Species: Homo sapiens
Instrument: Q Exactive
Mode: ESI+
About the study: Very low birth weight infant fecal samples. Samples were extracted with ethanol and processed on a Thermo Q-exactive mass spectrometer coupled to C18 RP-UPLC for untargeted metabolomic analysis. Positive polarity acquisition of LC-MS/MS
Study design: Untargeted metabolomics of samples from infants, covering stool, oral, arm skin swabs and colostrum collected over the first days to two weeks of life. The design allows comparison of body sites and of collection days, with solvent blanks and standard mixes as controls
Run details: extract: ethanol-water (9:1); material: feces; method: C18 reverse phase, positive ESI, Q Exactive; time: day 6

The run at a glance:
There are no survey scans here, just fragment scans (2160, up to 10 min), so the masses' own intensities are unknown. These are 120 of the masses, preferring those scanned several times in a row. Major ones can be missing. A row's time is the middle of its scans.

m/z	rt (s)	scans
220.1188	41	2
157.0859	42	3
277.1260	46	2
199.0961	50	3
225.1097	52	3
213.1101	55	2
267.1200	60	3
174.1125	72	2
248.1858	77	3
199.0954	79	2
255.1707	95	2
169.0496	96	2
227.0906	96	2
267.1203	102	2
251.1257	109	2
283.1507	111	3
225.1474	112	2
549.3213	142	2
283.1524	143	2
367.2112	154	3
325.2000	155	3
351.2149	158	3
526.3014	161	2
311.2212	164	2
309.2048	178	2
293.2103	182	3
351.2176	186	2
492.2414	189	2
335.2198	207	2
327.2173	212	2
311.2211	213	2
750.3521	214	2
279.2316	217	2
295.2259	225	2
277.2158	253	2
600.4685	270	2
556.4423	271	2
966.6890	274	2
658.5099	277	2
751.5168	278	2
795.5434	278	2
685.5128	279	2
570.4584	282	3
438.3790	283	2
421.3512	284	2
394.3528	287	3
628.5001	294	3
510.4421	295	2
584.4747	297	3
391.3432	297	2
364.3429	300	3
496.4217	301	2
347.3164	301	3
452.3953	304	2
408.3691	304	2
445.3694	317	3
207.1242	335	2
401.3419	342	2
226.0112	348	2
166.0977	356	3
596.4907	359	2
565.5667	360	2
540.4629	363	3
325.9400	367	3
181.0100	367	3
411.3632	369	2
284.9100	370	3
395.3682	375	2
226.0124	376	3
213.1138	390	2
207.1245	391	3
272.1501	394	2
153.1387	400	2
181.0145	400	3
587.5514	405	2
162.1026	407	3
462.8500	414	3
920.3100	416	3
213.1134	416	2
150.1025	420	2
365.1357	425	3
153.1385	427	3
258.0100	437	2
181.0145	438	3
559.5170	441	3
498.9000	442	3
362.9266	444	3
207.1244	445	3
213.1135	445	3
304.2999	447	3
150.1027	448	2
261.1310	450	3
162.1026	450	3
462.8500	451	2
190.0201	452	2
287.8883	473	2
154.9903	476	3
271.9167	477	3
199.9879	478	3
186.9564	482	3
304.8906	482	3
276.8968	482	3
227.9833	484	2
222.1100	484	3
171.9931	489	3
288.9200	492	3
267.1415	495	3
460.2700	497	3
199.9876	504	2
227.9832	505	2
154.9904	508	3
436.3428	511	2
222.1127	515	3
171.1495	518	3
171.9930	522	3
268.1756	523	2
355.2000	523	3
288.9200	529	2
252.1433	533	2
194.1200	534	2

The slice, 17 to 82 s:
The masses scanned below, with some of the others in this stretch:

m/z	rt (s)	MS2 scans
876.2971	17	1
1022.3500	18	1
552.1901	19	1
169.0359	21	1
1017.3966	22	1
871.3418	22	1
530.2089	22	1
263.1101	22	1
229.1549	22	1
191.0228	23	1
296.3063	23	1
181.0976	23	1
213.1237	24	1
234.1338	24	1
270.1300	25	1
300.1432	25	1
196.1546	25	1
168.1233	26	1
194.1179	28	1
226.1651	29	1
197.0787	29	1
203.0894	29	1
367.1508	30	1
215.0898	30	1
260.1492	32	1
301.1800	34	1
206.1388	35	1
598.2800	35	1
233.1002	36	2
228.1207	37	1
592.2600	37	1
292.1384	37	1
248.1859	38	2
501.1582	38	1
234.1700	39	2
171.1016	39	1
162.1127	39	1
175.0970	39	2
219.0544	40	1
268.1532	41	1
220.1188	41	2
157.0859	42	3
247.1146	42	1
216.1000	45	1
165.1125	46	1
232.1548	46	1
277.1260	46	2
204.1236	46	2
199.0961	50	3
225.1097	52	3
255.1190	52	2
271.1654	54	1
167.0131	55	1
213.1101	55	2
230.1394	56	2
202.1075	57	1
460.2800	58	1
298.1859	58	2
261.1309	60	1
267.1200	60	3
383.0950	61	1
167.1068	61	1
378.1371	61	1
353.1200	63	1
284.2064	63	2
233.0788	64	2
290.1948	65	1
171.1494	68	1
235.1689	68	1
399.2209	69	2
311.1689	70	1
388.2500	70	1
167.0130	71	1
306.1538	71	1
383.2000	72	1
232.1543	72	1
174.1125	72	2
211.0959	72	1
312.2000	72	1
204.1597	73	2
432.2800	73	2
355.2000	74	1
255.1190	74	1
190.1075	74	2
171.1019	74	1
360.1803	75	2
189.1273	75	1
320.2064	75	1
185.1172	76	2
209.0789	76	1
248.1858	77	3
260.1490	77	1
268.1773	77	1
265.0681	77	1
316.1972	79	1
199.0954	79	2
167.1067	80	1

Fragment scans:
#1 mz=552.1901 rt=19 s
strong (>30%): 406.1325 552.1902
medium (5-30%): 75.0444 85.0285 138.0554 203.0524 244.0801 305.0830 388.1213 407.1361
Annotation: Formula C20H35NO15, ion [M+Na]+. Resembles Glycan H-Trisaccharide (CC(=O)NC1C(O)OC(CO)C(OC2OC(CO)C(O)C(O)C2OC2OC(C)C(O)C(O)C2O)C1O) but not peak for peak; possibly an isomer. Could also be Glycan Le-X Trisaccharide (CC(=O)NC1C(O)OC(CO)C(OC2OC(CO)C(O)C(O)C2O)C1OC1OC(C)C(O)C(O)C1O).

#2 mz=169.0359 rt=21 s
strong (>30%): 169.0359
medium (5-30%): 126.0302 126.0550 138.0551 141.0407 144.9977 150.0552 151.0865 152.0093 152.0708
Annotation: Losses from the precursor: NH3 to 152.0093, CO to 141.0407, HNCO to 126.0302. Tentatively Uric acid, O=c1[nH]c(=O)c2[nH]c(O)nc2[nH]1 (C5H4N4O3, [M+H]+).

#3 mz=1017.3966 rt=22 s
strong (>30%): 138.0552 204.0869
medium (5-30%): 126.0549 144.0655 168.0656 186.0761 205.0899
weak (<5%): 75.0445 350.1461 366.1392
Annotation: Best ion formula, uncertain: C38H69N2O29+. This ion alone may not settle the call.

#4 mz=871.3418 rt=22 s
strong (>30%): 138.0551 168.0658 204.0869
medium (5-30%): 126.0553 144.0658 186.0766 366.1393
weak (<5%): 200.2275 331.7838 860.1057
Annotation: Best ion formula, uncertain: C32H59N2O25+.
Chance of each structure for C32H55NO25 [M+NH4]+:
- Lacto-N-fucopentaose-2, CC(=O)NC1C(OC2C(O)C(CO)OC(OC(C(O)CO)C(O)C(O)C=O)C2O)OC(CO)C(OC2OC(C)C(O)C(O)C2O)C1OC1OC(CO)C(O)C(O)C1O, p=6%
- CC(=O)NC1C(OC2C(O)C(CO)OC(OC(C(O)CO)C(O)C(O)C=O)C2O)OC(CO)C(OC2OC(CO)C(O)C(O)C2OC2OC(C)C(O)C(O)C2O)C1O, p=5%
- CC(=O)NC1C(OC2C(CO)OC(OC3C(CO)OC(O)C(O)C3O)C(O)C2O)OC(CO)C(OC2OC(CO)C(O)C(O)C2O)C1OC1OC(C)C(O)C(O)C1O, p=4%
- CC(=O)NC1C(OC2C(O)C(CO)OC(OC3C(CO)OC(O)C(O)C3O)C2O)OC(CO)C(OC2OC(CO)C(O)C(O)C2OC2OC(C)C(O)C(O)C2O)C1O, p=4%
- not listed, p=81%

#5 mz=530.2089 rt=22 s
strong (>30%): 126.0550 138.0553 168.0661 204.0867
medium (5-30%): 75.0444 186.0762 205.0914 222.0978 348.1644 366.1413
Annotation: Appears at about the same time as scan 1, and the two masses fit one molecule, C20H35NO15, as [M+Na]+ there and [M+H]+ here. The ion is then C20H36NO15+.
Chance of each structure for C20H35NO15 [M+H]+:
- Glycan Le-X Trisaccharide, CC(=O)NC1C(O)OC(CO)C(OC2OC(CO)C(O)C(O)C2O)C1OC1OC(C)C(O)C(O)C1O, p=10%
- globo-H, CC(=O)NC1C(O)OC(CO)C(O)C1OC1OC(CO)C(O)C(O)C1OC1OC(C)C(O)C(O)C1O, p=7%
- Lewis X Trisaccharide, CC(=O)NC(C=O)C(OC1OC(C)C(O)C(O)C1O)C(OC1OC(CO)C(O)C(O)C1O)C(O)CO, p=5%
- Glycan Le-A Trisaccharide, CC(=O)NC1C(O)OC(CO)C(OC2OC(C)C(O)C(O)C2O)C1OC1OC(CO)C(O)C(O)C1O, p=4%
- CC(=O)NC(C=O)C(OC1OC(CO)C(O)C(O)C1O)C(OC1OC(C)C(O)C(O)C1O)C(O)CO, p=3%
- not listed, p=71%

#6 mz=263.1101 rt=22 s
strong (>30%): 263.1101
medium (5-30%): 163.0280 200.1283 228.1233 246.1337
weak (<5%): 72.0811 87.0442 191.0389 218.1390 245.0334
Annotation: Ion formula C9H20NaO7+; adduct and structure open. This ion alone may not settle the call.

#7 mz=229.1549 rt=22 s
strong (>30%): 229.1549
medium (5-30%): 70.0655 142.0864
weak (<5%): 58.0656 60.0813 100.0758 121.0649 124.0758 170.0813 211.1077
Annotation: Losses from the precursor: C3H9N to 170.0813. Tentatively Tmap, CC(C(=O)N1CCCC1C(=O)[O-])[N+](C)(C)C (C11H21N2O3, [M]+).
Chance of each structure for C11H20N2O3 [M]+:
- Tmap, CC(C(=O)N1CCCC1C(=O)[O-])[N+](C)(C)C, p=70%
- not listed, p=30%

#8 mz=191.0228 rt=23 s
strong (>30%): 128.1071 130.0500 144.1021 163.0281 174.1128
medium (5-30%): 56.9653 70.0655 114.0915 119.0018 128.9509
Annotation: Losses from the precursor: CO to 163.0281. Fragments with one fitting formula: 130.0500 C5H8NO3+, 70.0655 C4H8N+. Commonly read as 70.0655 (proline immonium), though other structures fit. No confident formula. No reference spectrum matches.

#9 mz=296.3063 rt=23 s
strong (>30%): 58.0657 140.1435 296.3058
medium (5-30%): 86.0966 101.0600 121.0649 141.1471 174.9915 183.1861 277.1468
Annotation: Best ion formula, uncertain: C18H38N3+.

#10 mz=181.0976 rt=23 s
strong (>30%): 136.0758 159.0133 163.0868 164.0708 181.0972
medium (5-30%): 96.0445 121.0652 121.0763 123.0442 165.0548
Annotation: Ion formula C9H13N2O2+; adduct and structure open.

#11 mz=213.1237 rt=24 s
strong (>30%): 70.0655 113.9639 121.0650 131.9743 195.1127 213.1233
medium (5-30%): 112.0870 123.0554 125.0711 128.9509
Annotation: Losses from the precursor: H2O to 195.1127. Ion formula C10H17N2O3+; adduct and structure open.

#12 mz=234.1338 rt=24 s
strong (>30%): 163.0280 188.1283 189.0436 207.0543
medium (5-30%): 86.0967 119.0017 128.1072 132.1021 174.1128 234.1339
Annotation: Losses from the precursor: CH2O2 to 188.1283, C2H4O2 to 174.1128. Likely formula C10H19NO5 ([M+H]+, ion C10H20NO5+).

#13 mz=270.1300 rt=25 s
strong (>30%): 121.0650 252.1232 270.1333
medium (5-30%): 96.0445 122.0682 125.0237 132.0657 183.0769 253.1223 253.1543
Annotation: Best ion formula, uncertain: C11H21NNaO5+. This ion alone may not settle the call.

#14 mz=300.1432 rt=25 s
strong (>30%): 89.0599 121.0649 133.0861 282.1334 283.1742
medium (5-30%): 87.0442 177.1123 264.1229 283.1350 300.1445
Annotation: Likely formula C14H21NO6 ([M+H]+, ion C14H22NO6+).

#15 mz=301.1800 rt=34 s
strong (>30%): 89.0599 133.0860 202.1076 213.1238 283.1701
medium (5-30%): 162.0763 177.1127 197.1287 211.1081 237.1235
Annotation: Losses from the precursor: H2O to 283.1701. Fragments with one fitting formula: 89.0599 C4H9O2+. Commonly read as 89.0599 (polyethylene glycol unit), though other structures fit. No confident formula. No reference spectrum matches.

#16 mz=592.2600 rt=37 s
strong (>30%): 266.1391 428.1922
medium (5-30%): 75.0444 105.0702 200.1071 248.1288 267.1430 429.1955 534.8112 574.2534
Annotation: Likely formula C26H41NO14 ([M+H]+, ion C26H42NO14+).

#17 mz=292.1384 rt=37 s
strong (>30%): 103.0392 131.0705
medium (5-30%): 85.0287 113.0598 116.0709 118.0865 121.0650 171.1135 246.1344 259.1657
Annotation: Losses from the precursor: CH2O2 to 246.1344. Best ion formula, uncertain: C12H22NO7+. This scan alone may not settle the call.

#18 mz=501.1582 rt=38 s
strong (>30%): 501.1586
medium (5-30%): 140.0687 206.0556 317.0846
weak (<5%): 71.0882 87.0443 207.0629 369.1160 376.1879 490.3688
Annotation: Likely formula C20H30O13 ([M+Na]+, ion C20H30NaO13+). Likely class: Organooxygen compounds.

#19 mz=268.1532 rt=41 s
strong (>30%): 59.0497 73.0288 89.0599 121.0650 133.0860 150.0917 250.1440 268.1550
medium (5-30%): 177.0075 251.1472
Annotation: Losses from the precursor: H2O to 250.1440. Best ion formula, uncertain: C14H22NO4+.

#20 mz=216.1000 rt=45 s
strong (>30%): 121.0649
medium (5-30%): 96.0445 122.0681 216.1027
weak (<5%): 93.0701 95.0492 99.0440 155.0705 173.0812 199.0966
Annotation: Likely formula C13H13NO2 ([M+H]+, ion C13H14NO2+).

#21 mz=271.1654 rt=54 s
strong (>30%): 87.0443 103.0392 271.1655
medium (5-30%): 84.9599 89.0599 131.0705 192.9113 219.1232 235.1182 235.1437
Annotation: Losses from the precursor: 2 H2O to 235.1437. Best ion formula, uncertain: C13H23N2O4+. This ion alone may not settle the call.

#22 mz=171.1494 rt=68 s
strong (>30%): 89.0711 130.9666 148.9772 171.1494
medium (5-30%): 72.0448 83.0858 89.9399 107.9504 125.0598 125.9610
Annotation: Best ion formula, uncertain: C9H19N2O+. Some main peaks are unassigned, so the spectrum may be mixed.

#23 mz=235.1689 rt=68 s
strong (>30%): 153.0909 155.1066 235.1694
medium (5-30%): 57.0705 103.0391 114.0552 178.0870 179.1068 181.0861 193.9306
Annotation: Losses from the precursor: C4H8 to 179.1068. Likely formula C15H22O2 ([M+H]+, ion C15H23O2+).

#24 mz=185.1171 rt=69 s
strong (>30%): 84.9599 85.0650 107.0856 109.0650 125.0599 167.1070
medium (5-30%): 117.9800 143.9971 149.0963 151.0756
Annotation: Losses from the precursor: H2O to 167.1070, 2 H2O to 149.0963. Likely formula C10H16O3 ([M+H]+, ion C10H17O3+).

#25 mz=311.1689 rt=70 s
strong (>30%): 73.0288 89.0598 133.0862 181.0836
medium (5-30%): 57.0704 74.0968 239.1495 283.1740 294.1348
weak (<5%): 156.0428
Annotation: Tentatively O=COCCOCCOCCOCCOCCOCCO or a related isomer (C13H26O8, [M+H]+).
Chance of each structure for C13H26O8 [M+H]+:
- O=COCCOCCOCCOCCOCCOCCO, p=40%
- O=C(O)CCOCCOCCOCCOCCOCCO, p=3%
- not listed, p=57%

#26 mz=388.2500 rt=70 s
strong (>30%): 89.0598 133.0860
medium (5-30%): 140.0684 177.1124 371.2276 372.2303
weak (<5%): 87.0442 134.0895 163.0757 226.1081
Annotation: Fragments with one fitting formula: 89.0598 C4H9O2+. Commonly read as 89.0598 (polyethylene glycol unit), though other structures fit. Ranked ion formulas (unconfirmed): C20H38NO4S+, score 0.44. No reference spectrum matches.

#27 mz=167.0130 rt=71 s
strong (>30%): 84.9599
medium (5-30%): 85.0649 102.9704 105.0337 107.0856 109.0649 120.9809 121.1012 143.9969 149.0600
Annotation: Reads as calcium adduct ion (CaC5H7N2O2+).

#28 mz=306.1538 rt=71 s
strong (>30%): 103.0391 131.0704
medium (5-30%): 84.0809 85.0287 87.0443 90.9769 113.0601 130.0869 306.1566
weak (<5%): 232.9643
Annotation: Best ion formula, uncertain: C13H24NO7+.

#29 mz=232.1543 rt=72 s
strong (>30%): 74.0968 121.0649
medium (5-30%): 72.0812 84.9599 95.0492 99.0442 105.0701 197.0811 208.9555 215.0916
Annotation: Best ion formula, uncertain: C11H22NO4+.

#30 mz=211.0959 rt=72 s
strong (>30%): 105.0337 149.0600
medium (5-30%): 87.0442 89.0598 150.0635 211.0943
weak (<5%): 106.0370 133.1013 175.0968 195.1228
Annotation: Tentatively 2-(2-Hydroxyethoxy)ethyl benzoate, O=C(OCCOCCO)c1ccccc1 or a related isomer (C11H14O4, [M+H]+).
Chance of each structure for C11H14O4 [M+H]+:
- 2-(2-Hydroxyethoxy)ethyl benzoate, O=C(OCCOCCO)c1ccccc1, p=43%
- not listed, p=57%

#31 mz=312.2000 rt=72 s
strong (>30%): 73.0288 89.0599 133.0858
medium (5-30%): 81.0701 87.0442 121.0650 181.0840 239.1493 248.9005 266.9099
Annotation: Fragments with one fitting formula: 89.0599 C4H9O2+, 87.0442 C4H7O2+, 81.0701 C6H9+, 73.0288 C3H5O2+. Commonly read as 89.0599 (polyethylene glycol unit), though other structures fit. No confident formula. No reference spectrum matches.

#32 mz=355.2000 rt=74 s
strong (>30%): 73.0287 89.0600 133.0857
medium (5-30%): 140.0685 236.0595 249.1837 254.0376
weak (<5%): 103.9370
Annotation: Fragments with one fitting formula: 89.0600 C4H9O2+, 73.0287 C3H5O2+. Commonly read as 89.0600 (polyethylene glycol unit), though other structures fit. No confident formula. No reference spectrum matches.

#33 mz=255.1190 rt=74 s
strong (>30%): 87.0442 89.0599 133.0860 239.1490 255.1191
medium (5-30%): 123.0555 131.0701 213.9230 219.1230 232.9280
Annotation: Best ion formula, uncertain: C11H20NaO5+. This scan alone may not settle the call.

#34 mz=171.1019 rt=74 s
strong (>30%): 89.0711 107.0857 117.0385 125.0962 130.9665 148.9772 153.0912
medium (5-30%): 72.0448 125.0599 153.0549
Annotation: Losses from the precursor: H2O to 153.0912, CH2O2 to 125.0962, C2H6O to 125.0599, CH2O2 + H2O to 107.0857. Likely formula C9H14O3 ([M+H]+, ion C9H15O3+). Some main peaks are unassigned, so the spectrum may be mixed.

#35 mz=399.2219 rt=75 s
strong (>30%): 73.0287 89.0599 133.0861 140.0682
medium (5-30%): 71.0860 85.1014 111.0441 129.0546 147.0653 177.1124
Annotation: Likely formula C17H34O10 ([M+H]+, ion C17H35O10+).
Chance of each structure for C17H34O10 [M+H]+:
- O=COCCOCCOCCOCCOCCOCCOCCOCCO (in silico), p=17%
- O=C(O)CCOCCOCCOCCOCCOCCOCCOCCO, p=15%
- not listed, p=68%

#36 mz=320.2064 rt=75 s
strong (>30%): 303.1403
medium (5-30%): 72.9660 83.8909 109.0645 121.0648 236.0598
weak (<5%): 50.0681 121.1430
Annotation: Best ion formula, uncertain: C15H30NO6+. This ion alone may not settle the call. Some main peaks are unassigned, so the spectrum may be mixed.

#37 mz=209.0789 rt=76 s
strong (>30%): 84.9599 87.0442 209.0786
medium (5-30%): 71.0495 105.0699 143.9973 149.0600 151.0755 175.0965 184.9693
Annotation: Likely formula C9H14O4 ([M+Na]+, ion C9H14NaO4+). This ion alone may not settle the call.

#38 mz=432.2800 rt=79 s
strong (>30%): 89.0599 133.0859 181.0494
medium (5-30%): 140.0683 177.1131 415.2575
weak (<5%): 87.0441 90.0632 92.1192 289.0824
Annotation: Likely Nonaethylene glycol, OCCOCCOCCOCCOCCOCCOCCOCCOCCO (C18H38O10, [M+NH4]+).
Chance of each structure for C18H38O10 [M+NH4]+:
- Nonaethylene glycol, OCCOCCOCCOCCOCCOCCOCCOCCOCCO, p=84%
- not listed, p=16%

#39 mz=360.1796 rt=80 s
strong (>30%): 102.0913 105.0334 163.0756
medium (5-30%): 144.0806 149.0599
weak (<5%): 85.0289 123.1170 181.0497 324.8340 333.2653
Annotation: Best ion formula, uncertain: C20H26NO5+.

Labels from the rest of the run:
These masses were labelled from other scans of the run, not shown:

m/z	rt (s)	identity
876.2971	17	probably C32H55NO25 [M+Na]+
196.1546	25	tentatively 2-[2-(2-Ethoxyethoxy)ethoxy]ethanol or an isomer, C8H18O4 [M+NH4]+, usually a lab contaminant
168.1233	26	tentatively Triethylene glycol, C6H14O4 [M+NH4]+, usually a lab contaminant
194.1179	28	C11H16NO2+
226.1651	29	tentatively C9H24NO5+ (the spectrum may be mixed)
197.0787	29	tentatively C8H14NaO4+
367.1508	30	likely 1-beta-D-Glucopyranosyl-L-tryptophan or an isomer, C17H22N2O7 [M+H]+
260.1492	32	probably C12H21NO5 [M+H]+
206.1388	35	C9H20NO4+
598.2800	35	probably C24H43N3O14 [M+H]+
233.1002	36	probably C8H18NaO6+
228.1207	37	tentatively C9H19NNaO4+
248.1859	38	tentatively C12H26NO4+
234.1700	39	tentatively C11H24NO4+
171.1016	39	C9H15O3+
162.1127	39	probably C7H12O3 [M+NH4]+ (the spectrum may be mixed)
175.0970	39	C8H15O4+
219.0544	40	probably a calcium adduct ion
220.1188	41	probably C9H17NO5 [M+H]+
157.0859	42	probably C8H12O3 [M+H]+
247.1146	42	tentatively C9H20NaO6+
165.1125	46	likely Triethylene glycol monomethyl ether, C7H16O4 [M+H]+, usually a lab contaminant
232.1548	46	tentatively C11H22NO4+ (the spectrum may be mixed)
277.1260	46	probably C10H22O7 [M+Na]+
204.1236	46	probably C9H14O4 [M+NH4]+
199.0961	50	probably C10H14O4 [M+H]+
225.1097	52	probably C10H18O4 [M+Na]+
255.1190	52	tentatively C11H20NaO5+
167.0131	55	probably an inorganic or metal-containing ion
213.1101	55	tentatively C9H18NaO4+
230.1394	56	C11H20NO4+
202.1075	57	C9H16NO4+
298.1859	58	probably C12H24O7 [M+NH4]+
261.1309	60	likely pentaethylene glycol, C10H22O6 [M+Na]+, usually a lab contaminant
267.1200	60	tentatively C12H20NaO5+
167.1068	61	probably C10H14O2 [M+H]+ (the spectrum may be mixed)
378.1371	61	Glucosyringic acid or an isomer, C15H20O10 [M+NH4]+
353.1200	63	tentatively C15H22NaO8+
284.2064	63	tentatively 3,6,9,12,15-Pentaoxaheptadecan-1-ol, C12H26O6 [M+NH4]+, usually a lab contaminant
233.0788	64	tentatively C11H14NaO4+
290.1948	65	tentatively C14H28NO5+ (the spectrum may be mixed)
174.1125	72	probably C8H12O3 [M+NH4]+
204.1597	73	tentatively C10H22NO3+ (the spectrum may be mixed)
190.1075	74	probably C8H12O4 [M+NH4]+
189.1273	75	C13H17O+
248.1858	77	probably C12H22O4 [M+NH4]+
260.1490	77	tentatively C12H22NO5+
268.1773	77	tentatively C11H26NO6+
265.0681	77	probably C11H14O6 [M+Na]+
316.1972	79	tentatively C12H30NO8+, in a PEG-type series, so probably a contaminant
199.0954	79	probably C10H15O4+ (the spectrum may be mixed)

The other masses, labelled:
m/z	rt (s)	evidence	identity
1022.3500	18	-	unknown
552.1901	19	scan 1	tentatively Glycan H-Trisaccharide or an isomer, C20H35NO15 [M+Na]+
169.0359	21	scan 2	tentatively Uric acid, C5H4N4O3 [M+H]+
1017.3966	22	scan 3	tentatively C38H69N2O29+
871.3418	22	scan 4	tentatively C32H59N2O25+
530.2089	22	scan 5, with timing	probably [M+H]+ of the molecule that gives 552.1901 (tentatively Glycan H-Trisaccharide or an isomer)
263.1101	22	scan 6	probably C9H20NaO7+
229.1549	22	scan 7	tentatively Tmap, C11H21N2O3 [M]+
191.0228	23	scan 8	unknown
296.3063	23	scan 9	tentatively C18H38N3+
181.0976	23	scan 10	C9H13N2O2+
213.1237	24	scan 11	probably C10H17N2O3+
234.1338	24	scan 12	probably C10H19NO5 [M+H]+
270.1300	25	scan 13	tentatively C11H21NNaO5+
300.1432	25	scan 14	probably C14H21NO6 [M+H]+
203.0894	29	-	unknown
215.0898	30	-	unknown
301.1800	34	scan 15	unknown
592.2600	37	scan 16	probably C26H41NO14 [M+H]+
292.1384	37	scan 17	tentatively C12H22NO7+
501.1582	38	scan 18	probably C20H30O13 [M+Na]+
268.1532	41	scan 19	tentatively C14H22NO4+
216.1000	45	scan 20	probably C13H13NO2 [M+H]+
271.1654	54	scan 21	tentatively C13H23N2O4+
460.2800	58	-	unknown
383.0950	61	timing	probably [M+Na]+ of the molecule that gives 378.1371 (Glucosyringic acid or an isomer)
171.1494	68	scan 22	tentatively C9H19N2O+ (the spectrum may be mixed)
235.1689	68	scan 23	probably C15H22O2 [M+H]+
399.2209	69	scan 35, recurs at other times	probably C17H34O10 [M+H]+ (perhaps background, or a peak's tail)
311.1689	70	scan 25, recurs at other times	tentatively O=COCCOCCOCCOCCOCCOCCO or an isomer, C13H26O8 [M+H]+, usually a lab contaminant (perhaps background, or a peak's tail)
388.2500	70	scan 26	unknown
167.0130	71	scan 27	probably a calcium adduct ion
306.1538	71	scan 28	tentatively C13H24NO7+
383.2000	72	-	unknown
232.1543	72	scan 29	tentatively C11H22NO4+
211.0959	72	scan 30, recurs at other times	tentatively 2-(2-Hydroxyethoxy)ethyl benzoate or an isomer, C11H14O4 [M+H]+, usually a lab contaminant (perhaps background, or a peak's tail)
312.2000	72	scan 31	unknown
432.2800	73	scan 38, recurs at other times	likely Nonaethylene glycol, C18H38O10 [M+NH4]+, usually a lab contaminant (perhaps background, or a peak's tail)
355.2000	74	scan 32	unknown
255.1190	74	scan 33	tentatively C11H20NaO5+
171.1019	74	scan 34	probably C9H14O3 [M+H]+ (the spectrum may be mixed)
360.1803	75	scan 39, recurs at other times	tentatively C20H26NO5+ (perhaps background, or a peak's tail)
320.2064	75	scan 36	tentatively C15H30NO6+ (the spectrum may be mixed)
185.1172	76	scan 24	probably C10H16O3 [M+H]+
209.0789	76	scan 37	probably C9H14O4 [M+Na]+
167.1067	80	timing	probably [M+H-H2O]+ of the molecule that gives 185.1172 (C10H16O3)

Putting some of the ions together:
- At 19 s, 2 masses probably come from one molecule, tentatively Glycan H-Trisaccharide or an isomer (C20H35NO15): 552.1901 [M+Na]+ and 530.2089 [M+H]+.
- At 61 s, 2 masses probably come from one molecule, Glucosyringic acid or an isomer (C15H20O10): 378.1371 [M+NH4]+ and 383.0950 [M+Na]+.
- At 76 s, 2 masses probably come from one molecule, C10H16O3: 185.1172 [M+H]+ and 167.1067 [M+H-H2O]+.